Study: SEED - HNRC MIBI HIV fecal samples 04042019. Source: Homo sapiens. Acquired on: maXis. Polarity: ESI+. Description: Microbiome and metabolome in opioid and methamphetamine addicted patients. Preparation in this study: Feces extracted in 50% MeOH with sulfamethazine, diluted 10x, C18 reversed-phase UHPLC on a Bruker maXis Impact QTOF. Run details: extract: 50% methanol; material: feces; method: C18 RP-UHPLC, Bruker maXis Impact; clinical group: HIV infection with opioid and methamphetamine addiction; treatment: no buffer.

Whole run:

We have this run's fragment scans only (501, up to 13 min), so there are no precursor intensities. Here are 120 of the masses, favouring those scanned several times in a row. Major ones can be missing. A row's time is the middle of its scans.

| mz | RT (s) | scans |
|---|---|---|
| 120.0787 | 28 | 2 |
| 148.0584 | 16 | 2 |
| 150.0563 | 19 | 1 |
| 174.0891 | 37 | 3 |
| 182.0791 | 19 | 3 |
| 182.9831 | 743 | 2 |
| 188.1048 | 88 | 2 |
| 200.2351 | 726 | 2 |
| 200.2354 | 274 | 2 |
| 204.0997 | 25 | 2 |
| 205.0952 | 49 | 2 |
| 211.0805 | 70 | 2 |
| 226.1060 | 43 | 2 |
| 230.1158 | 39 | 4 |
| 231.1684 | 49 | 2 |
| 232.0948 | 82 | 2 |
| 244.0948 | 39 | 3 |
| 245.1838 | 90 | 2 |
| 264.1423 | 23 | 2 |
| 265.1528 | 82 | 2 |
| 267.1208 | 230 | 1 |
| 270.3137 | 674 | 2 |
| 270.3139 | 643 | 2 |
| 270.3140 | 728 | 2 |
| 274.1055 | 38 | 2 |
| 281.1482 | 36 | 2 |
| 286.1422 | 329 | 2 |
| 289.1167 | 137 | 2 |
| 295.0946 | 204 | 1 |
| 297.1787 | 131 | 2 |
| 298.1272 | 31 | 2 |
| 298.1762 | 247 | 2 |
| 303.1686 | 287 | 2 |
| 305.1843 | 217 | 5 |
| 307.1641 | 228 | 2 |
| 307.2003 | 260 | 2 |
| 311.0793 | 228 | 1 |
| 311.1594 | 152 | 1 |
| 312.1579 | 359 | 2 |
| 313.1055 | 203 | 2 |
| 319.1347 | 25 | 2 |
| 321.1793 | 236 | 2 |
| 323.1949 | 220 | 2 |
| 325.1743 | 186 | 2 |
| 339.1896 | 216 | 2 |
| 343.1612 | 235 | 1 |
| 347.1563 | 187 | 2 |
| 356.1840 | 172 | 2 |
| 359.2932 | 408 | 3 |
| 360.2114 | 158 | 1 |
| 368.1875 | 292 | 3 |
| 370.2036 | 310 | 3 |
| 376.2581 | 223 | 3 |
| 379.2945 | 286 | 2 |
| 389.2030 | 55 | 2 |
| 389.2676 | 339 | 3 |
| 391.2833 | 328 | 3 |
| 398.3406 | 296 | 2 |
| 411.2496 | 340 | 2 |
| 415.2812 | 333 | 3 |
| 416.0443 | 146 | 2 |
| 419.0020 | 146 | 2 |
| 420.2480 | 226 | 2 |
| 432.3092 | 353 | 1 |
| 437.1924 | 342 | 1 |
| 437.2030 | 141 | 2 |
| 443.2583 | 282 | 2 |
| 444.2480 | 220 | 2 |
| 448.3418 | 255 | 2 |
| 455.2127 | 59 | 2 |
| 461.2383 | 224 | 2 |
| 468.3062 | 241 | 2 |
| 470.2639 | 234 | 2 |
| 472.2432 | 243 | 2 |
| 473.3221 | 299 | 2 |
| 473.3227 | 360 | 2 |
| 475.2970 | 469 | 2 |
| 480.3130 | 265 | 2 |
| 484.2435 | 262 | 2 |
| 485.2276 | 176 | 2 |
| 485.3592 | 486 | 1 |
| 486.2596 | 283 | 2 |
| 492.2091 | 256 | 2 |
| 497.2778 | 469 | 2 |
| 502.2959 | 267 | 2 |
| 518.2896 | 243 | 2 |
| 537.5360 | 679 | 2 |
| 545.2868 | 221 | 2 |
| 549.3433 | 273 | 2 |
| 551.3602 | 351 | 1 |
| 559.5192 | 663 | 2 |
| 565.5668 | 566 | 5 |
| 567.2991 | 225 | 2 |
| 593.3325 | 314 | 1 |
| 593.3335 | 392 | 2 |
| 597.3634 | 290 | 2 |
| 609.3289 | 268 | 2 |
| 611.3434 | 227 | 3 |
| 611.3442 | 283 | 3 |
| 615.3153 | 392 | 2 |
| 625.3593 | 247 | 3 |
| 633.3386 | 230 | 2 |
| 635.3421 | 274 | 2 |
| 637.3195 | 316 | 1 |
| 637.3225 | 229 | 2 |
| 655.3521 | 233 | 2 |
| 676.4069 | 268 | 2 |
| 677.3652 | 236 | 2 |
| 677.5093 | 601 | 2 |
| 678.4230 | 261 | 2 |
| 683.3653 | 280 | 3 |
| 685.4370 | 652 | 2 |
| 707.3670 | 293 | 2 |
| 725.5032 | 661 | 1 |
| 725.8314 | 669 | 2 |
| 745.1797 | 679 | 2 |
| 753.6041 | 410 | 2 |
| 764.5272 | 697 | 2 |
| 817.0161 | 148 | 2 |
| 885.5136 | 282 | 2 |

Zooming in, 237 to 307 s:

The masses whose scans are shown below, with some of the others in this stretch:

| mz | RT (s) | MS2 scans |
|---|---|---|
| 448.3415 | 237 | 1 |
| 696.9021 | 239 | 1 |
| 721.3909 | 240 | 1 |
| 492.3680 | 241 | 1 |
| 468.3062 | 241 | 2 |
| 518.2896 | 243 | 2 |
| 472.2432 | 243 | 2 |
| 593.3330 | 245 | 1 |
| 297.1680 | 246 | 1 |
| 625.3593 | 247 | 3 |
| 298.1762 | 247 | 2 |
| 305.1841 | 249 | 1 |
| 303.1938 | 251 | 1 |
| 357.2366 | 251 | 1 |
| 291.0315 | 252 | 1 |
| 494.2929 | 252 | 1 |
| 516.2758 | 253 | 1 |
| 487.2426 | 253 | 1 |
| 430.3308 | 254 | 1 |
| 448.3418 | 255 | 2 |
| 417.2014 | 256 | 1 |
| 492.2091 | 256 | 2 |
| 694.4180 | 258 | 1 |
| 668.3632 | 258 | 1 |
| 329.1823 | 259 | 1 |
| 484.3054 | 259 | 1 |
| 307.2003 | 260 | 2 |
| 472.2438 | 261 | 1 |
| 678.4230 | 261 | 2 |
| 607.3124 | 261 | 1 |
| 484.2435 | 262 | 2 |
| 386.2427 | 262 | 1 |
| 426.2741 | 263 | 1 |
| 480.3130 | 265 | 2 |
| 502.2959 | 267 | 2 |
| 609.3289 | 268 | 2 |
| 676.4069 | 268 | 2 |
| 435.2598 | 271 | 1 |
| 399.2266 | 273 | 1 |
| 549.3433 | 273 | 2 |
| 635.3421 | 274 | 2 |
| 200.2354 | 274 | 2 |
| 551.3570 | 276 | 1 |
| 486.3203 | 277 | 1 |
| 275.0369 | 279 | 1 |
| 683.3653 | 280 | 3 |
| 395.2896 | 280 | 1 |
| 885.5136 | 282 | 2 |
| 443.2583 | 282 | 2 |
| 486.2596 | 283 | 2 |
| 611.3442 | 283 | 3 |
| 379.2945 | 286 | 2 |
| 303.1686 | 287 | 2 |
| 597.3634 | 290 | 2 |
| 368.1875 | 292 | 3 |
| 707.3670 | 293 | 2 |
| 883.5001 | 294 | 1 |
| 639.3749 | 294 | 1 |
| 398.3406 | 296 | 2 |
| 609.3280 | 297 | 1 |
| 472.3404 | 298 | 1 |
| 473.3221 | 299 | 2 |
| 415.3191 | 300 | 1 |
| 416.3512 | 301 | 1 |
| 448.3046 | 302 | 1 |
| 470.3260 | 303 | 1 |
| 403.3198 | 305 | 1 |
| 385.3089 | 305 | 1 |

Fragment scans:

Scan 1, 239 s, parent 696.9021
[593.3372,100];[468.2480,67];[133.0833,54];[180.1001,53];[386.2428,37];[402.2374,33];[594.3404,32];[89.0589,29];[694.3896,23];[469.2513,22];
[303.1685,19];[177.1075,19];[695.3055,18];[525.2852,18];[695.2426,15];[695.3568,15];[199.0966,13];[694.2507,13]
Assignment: Low-mass fragments fit 89.0589 C4H9O2+. Possible markers: 89.0589 (polyethylene glycol unit). No confident formula. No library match.

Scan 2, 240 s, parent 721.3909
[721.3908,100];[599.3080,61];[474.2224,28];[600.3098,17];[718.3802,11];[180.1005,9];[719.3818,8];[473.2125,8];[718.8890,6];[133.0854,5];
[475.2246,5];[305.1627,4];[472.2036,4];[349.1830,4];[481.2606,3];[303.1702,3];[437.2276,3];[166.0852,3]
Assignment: Tentative composition C43H53N4O6+. This scan alone may not settle the call.
Peaks: 166.0852 C9H12NO2+ | 180.1005 C10H14NO2+ | 303.1702 C22H23O+ | 305.1627 C20H21N2O+ | 349.1830 C17H25N4O4+ | 473.2125 C27H29N4O4+ | 474.2224 C29H32NO5+ | 481.2606 C35H33N2+ | 721.3908 C43H53N4O6+ precursor

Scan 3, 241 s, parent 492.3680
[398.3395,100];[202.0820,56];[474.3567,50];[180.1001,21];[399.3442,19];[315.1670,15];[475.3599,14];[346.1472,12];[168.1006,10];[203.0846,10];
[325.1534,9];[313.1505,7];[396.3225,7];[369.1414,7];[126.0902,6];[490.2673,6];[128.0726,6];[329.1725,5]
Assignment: Tentative composition C29H50NO5+. This scan alone may not settle the call.
Peaks: 126.0902 C7H12NO+ | 168.1006 C9H14NO2+ | 180.1001 C10H14NO2+ | 396.3225 C27H42NO+ | 398.3395 C27H44NO+ loss of C2H6O4

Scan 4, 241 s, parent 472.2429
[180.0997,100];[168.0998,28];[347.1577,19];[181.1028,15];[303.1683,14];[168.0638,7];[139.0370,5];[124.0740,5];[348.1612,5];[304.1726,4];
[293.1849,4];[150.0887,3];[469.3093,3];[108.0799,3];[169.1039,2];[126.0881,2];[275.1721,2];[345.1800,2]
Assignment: Ranked ion formulas (unconfirmed): C25H34N3O6+ 0.21. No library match.

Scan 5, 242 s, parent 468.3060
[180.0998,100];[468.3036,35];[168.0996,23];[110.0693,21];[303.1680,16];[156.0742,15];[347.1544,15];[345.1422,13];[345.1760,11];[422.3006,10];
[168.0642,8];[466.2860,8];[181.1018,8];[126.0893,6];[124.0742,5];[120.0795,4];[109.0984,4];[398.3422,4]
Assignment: Tentative composition C24H42N3O6+.
Peaks: 110.0693 C5H8N3+ | 120.0795 C8H10N+ | 124.0742 C7H10NO+ | 126.0893 C7H12NO+ | 156.0742 C6H10N3O2+ | 168.0642 C8H10NO3+ | 168.0996 C9H14NO2+ | 180.0998 C10H14NO2+ | 468.3036 C24H42N3O6+ precursor

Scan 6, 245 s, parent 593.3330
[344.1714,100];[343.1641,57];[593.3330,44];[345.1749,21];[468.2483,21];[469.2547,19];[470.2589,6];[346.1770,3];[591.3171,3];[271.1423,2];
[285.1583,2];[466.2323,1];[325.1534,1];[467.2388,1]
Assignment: Likely formula C33H44N4O6 ([M+H]+, ion C33H45N4O6+). Class: Tetrapyrroles and derivatives.
Candidates for C33H44N4O6 [M+H]+, with the chance of each: CCC1=C(C)C(Cc2[nH]c(C=C3N=C(CC4NC(=O)C(C)C4CC)C(C)=C3CCC(=O)O)c(CCC(=O)O)c2C)NC1=O (in silico): 0.16 | other: 0.84
Peaks: 344.1714 C22H22N3O+ | 468.2483 C31H34NO3+ | 469.2547 C28H37O6+ | 593.3330 C33H45N4O6+ precursor

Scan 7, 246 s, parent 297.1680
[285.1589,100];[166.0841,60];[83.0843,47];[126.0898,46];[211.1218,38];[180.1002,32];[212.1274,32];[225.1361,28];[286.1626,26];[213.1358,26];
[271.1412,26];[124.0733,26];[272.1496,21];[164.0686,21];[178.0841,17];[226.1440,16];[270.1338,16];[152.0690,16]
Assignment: Low-mass fragments fit 83.0843 C6H11+. No confident formula. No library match.

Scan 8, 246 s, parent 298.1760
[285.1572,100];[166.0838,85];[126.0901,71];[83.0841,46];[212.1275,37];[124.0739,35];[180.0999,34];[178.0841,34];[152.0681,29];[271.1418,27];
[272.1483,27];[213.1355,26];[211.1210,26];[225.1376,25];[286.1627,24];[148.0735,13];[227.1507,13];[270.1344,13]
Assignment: Low-mass fragments fit 83.0841 C6H11+. No confident formula. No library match.

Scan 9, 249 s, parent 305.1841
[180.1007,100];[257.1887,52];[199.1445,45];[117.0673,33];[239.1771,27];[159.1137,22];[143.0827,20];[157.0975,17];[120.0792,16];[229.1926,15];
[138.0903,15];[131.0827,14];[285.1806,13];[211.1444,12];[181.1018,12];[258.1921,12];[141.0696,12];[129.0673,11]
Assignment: Low-mass fragments fit 138.0903 C8H12NO+, 120.0792 C8H10N+. Possible markers: 120.0792 (phenylalanine immonium). No confident formula. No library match.

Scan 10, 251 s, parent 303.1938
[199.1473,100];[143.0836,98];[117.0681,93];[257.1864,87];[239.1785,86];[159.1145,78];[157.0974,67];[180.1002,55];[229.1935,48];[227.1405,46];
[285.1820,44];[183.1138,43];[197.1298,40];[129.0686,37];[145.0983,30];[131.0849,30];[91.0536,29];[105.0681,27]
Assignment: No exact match. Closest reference: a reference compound, CC1(C(=O)O)CCCC2(C)C1CCC13CC(CCC21)C1(CO)OC31 ([M+H-H2O]+ 317.2111), shifted by -14.0157 (-CH2). That gives C19H27O3+. Treat the relationship as a lead only.
Peaks: 91.0536 C7H7+ | 105.0681 C8H9+ | 117.0681 C9H9+ | 129.0686 C10H9+ | 131.0849 C10H11+ | 143.0836 C11H11+ | 159.1145 C12H15+ | 183.1138 C14H15+ | 197.1298 C15H17+ | 199.1473 C15H19+ | 229.1935 C17H25+ loss of C2H2O3 | 257.1864 C18H25O+ loss of CH2O2 | 285.1820 C19H25O2+ loss of H2O

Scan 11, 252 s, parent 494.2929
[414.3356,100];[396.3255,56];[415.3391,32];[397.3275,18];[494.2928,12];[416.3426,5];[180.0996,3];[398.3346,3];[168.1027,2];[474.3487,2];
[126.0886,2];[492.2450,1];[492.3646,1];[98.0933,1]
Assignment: Tentative composition C27H44NO5S+. This scan alone may not settle the call.

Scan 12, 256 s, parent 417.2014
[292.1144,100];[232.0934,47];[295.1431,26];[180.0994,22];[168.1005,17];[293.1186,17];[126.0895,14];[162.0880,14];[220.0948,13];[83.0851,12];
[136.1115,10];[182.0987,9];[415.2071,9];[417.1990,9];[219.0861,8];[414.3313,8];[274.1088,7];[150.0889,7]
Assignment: Low-mass fragments fit 136.1115 C9H14N+, 83.0851 C6H11+. No confident formula. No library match.

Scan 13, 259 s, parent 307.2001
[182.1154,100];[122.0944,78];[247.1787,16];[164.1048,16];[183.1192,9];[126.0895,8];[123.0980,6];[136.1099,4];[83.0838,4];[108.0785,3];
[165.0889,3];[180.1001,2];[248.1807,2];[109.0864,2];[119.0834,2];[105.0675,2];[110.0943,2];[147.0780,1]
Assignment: Tentative composition C17H27N2O3+.
Peaks: 83.0838 C6H11+ | 122.0944 C8H12N+ | 126.0895 C7H12NO+ | 136.1099 C9H14N+ | 164.1048 C10H14NO+ | 182.1154 C10H16NO2+ | 247.1787 C15H23N2O+ loss of C2H4O2

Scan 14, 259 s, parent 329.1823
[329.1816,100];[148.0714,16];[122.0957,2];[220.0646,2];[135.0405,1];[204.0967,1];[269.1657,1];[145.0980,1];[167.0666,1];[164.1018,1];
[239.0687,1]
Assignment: Tentative composition C17H26N2NaO3+.
Candidates for C17H26N2O3 [M+Na]+, with the chance of each: 8-[[4-(dimethylamino)benzoyl]amino]octanoic acid, CN(C)c1ccc(C(=O)NCCCCCCCC(=O)O)cc1: 0.11 | other: 0.89
Peaks: 122.0957 C8H12N+ | 135.0405 C6H8NaO2+ | 148.0714 C7H11NNaO+ | 164.1018 C8H15NNaO+ | 167.0666 C7H12NaO3+ | 204.0967 C10H15NNaO2+ | 329.1816 C17H26N2NaO3+ precursor

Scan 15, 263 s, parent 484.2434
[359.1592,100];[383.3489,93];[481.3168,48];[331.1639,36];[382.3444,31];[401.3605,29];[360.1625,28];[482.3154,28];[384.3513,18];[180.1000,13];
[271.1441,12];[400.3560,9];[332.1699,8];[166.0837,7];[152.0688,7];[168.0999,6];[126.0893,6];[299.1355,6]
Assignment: The ion is C26H34N3O6+. This scan alone may not settle the call. Much of the strong signal is not assigned to this ion.

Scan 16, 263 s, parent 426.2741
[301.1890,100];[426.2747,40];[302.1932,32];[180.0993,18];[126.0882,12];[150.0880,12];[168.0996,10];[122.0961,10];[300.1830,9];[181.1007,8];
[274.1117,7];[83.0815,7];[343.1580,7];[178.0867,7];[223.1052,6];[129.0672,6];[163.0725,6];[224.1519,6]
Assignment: Tentative composition C25H36N3O3+.
Peaks: 122.0961 C8H12N+ | 168.0996 C9H14NO2+ | 180.0993 C10H14NO2+ | 223.1052 C11H15N2O3+ | 301.1890 C18H25N2O2+ | 426.2747 C25H36N3O3+ precursor

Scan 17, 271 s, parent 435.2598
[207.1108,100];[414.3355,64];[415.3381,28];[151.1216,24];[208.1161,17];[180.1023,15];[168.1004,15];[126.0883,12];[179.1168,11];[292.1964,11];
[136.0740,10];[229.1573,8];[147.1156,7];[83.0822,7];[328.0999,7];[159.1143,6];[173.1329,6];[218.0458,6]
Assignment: Low-mass fragments fit 151.1216 C9H15N2+, 147.1156 C11H15+. No confident formula. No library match.

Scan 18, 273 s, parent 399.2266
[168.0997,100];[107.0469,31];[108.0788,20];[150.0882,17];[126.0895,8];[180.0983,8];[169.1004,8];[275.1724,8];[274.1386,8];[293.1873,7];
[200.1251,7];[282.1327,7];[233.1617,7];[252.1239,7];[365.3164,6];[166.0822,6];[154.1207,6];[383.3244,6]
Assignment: Likely formula C23H30N2O4 ([M+H]+, ion C23H31N2O4+).
Peaks: 108.0788 C7H10N+ | 126.0895 C7H12NO+ | 154.1207 C9H16NO+ | 168.0997 C9H14NO2+ | 200.1251 C10H18NO3+ | 233.1617 C14H21N2O+ | 275.1724 C16H23N2O2+ | 293.1873 C21H25O+

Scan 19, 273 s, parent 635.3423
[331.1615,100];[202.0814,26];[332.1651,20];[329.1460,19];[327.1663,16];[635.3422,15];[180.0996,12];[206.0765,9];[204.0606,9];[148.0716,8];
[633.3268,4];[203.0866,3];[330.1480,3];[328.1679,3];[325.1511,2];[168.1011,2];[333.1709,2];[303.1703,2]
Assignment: Tentative composition C33H48N4NaO7+. Another ion of the same compound would help confirm this.
Peaks: 148.0716 C7H11NNaO+ | 180.0996 C10H14NO2+ | 202.0814 C10H13NNaO2+ | 206.0765 C9H13NNaO3+ | 635.3422 C33H48N4NaO7+ precursor

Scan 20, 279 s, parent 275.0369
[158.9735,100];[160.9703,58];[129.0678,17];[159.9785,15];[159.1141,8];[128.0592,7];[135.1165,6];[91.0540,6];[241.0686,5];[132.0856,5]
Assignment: Low-mass fragments fit 129.0678 C10H9+, 91.0540 C7H7+. No confident formula. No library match.

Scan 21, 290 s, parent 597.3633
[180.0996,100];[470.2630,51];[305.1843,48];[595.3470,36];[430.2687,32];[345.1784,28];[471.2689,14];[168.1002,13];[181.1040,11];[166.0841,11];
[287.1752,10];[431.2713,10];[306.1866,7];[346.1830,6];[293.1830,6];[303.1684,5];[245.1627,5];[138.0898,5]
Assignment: Likely Stercobilinogen, CCC1C(=O)NC(Cc2[nH]c(Cc3[nH]c(CC4NC(=O)C(C)C4CC)c(C)c3CCC(=O)O)c(CCC(=O)O)c2C)C1C (C33H48N4O6, [M+H]+). Class: Tetrapyrroles and derivatives.
Candidates for C33H48N4O6 [M+H]+, with the chance of each: Stercobilinogen, CCC1C(=O)NC(Cc2[nH]c(Cc3[nH]c(CC4NC(=O)C(C)C4CC)c(C)c3CCC(=O)O)c(CCC(=O)O)c2C)C1C: 0.73 | other: 0.27
Peaks: 138.0898 C8H12NO+ | 166.0841 C9H12NO2+ | 168.1002 C9H14NO2+ | 180.0996 C10H14NO2+ | 245.1627 C15H21N2O+ | 287.1752 C22H23+ | 293.1830 C16H25N2O3+ | 303.1684 C17H23N2O3+ | 305.1843 C17H25N2O3+ | 345.1784 C19H25N2O4+ | 430.2687 C29H36NO2+

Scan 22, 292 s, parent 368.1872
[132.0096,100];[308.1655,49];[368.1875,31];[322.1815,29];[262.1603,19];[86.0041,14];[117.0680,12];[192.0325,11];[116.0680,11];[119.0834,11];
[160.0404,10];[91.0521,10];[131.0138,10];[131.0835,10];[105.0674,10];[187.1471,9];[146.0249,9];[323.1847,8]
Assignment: Likely formula C19H29NO4S ([M+H]+, ion C19H30NO4S+).
Peaks: 86.0041 C3H4NS+ | 117.0680 C9H9+ | 119.0834 C9H11+ | 131.0138 C5H7O2S+ | 131.0835 C10H11+ | 132.0096 C4H6NO2S+ | 146.0249 C5H8NO2S+ | 160.0404 C6H10NO2S+ | 187.1471 C14H19+ | 262.1603 C16H24NS+ | 308.1655 C17H26NO2S+ loss of C2H4O2 | 322.1815 C18H28NO2S+ loss of CH2O2 | 368.1875 C19H30NO4S+ precursor

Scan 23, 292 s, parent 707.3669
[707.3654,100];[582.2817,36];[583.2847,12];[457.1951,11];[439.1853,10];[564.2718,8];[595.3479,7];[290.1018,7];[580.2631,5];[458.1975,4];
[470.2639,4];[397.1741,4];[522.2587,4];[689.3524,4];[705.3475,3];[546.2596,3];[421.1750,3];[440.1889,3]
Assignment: Ranked ion formulas (unconfirmed): C43H51N2O7+ 0.17. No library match.

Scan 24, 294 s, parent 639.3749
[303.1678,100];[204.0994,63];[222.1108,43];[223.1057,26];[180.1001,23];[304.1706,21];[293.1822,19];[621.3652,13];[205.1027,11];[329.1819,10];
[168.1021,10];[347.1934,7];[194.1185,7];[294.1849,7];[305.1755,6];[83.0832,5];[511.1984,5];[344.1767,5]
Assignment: C30H49F2N8O5+ fits the precursor's mass; [M+H]+ of C30H48F2N8O5. Structure not assigned.
Peaks: 168.1021 C6H15FNO3+ | 194.1185 C6H14F2N5+ | 621.3652 C30H47F2N8O4+ loss of H2O

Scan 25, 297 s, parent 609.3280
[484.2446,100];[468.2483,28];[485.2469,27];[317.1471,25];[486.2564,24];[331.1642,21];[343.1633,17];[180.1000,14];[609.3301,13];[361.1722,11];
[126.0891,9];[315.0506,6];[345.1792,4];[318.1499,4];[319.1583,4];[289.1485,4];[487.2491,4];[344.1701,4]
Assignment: Likely formula C33H44N4O7 ([M+H]+, ion C33H45N4O7+). Class: Tetrapyrroles and derivatives.
Peaks: 180.1000 C10H14NO2+ | 289.1485 C11H21N4O5+ | 317.1471 C17H21N2O4+ | 319.1583 C12H23N4O6+ | 343.1633 C19H23N2O4+ | 361.1722 C19H25N2O5+ | 468.2483 C31H34NO3+ | 484.2446 C31H34NO4+

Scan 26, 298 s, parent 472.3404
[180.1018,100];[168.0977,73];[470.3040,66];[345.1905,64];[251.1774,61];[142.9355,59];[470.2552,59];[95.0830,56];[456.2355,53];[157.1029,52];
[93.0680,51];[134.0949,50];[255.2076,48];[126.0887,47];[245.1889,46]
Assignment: Tentative composition C29H46NO4+. Another ion of the same compound would help confirm this.

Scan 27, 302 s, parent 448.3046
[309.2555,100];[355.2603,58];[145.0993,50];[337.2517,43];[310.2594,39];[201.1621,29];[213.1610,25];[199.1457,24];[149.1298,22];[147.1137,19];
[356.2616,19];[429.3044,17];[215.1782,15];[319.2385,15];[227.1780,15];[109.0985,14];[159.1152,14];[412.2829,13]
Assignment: Likely formula C26H41NO5 ([M+H]+, ion C26H42NO5+). Class: Steroids and steroid derivatives.
Candidates for C26H41NO5 [M+H]+, with the chance of each: CC(CCC(=O)NCC(=O)O)C1CCC2C3CCC4CC(O)CCC4(C)C3CC(=O)C12C (in silico): 0.12 | other: 0.88
Peaks: 145.0993 C11H13+ | 159.1152 C12H15+ | 199.1457 C15H19+ | 201.1621 C15H21+ | 213.1610 C16H21+ | 215.1782 C16H23+ | 227.1780 C17H23+ | 309.2555 C23H33+ | 319.2385 C24H31+ | 355.2603 C24H35O2+ loss of C2H7NO3 | 412.2829 C26H38NO3+ loss of 2 H2O

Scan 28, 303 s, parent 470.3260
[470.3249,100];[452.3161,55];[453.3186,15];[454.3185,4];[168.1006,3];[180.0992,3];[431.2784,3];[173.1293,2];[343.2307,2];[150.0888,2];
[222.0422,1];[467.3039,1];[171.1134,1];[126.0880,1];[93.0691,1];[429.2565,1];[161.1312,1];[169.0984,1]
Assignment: Tentative composition C29H44NO4+. This scan alone may not settle the call.

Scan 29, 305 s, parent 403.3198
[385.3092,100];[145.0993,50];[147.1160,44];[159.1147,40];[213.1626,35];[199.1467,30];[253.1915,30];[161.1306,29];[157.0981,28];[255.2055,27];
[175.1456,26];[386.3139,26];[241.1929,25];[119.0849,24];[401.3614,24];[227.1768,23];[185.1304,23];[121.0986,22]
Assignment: The ion is C26H43O3+. Class: Steroids and steroid derivatives.
Peaks: 119.0849 C9H11+ | 145.0993 C11H13+ | 147.1160 C11H15+ | 159.1147 C12H15+ | 161.1306 C12H17+ | 175.1456 C13H19+ | 185.1304 C14H17+ | 199.1467 C15H19+ | 213.1626 C16H21+ | 227.1768 C17H23+ | 241.1929 C18H25+

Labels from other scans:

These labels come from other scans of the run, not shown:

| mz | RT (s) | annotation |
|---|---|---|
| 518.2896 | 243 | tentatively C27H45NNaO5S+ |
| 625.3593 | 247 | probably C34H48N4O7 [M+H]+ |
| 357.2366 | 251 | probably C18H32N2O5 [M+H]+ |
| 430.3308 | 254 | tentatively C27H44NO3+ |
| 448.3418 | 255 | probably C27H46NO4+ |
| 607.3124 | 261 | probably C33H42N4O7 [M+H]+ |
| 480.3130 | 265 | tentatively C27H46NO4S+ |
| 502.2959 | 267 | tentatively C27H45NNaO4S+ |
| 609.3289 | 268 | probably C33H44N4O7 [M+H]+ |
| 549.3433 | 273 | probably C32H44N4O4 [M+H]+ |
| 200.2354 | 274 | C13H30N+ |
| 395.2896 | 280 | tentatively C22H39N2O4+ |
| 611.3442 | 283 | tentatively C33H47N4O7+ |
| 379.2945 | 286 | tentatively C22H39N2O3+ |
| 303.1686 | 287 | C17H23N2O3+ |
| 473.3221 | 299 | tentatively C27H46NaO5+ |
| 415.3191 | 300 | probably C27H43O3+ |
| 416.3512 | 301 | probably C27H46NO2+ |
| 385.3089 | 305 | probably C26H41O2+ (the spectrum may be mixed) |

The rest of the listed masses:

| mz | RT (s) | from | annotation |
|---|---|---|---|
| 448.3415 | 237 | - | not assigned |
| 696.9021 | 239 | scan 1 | not assigned |
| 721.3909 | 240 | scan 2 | tentatively C43H53N4O6+ |
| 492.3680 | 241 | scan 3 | tentatively C29H50NO5+ |
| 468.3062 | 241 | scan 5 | tentatively C24H42N3O6+ |
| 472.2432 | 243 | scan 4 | not assigned |
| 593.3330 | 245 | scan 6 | probably C33H44N4O6 [M+H]+ |
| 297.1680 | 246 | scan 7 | not assigned |
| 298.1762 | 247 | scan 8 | not assigned |
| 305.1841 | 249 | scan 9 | not assigned |
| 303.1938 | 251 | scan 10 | C19H27O3+ |
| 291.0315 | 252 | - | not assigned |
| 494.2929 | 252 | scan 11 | tentatively C27H44NO5S+ |
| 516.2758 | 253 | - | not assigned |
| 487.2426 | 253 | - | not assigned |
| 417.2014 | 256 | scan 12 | not assigned |
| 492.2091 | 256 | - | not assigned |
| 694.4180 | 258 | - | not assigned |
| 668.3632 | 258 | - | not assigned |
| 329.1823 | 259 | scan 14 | tentatively C17H26N2NaO3+ |
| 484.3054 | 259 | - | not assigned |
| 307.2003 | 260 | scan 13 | tentatively C17H27N2O3+ |
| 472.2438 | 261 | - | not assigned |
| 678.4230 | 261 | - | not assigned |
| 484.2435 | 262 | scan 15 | probably C26H34N3O6+ (the spectrum may be mixed) |
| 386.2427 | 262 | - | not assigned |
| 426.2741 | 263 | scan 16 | tentatively C25H36N3O3+ |
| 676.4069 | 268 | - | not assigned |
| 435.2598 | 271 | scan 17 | not assigned |
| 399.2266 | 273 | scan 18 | probably C23H30N2O4 [M+H]+ |
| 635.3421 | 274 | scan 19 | tentatively C33H48N4NaO7+ |
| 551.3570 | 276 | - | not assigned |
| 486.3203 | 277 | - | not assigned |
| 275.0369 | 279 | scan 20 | not assigned |
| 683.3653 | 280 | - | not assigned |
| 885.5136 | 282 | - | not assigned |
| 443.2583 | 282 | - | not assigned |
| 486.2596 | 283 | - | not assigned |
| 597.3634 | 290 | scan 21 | likely Stercobilinogen, C33H48N4O6 [M+H]+ |
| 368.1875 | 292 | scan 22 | probably C19H29NO4S [M+H]+ |
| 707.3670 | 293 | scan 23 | not assigned |
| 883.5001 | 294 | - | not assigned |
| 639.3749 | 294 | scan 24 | probably C30H48F2N8O5 [M+H]+ |
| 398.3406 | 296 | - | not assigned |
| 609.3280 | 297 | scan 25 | probably C33H44N4O7 [M+H]+ |
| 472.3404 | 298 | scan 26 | tentatively C29H46NO4+ |
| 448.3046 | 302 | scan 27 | probably C26H41NO5 [M+H]+ |
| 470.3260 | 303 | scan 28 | tentatively C29H44NO4+ |
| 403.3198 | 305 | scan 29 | C26H43O3+ |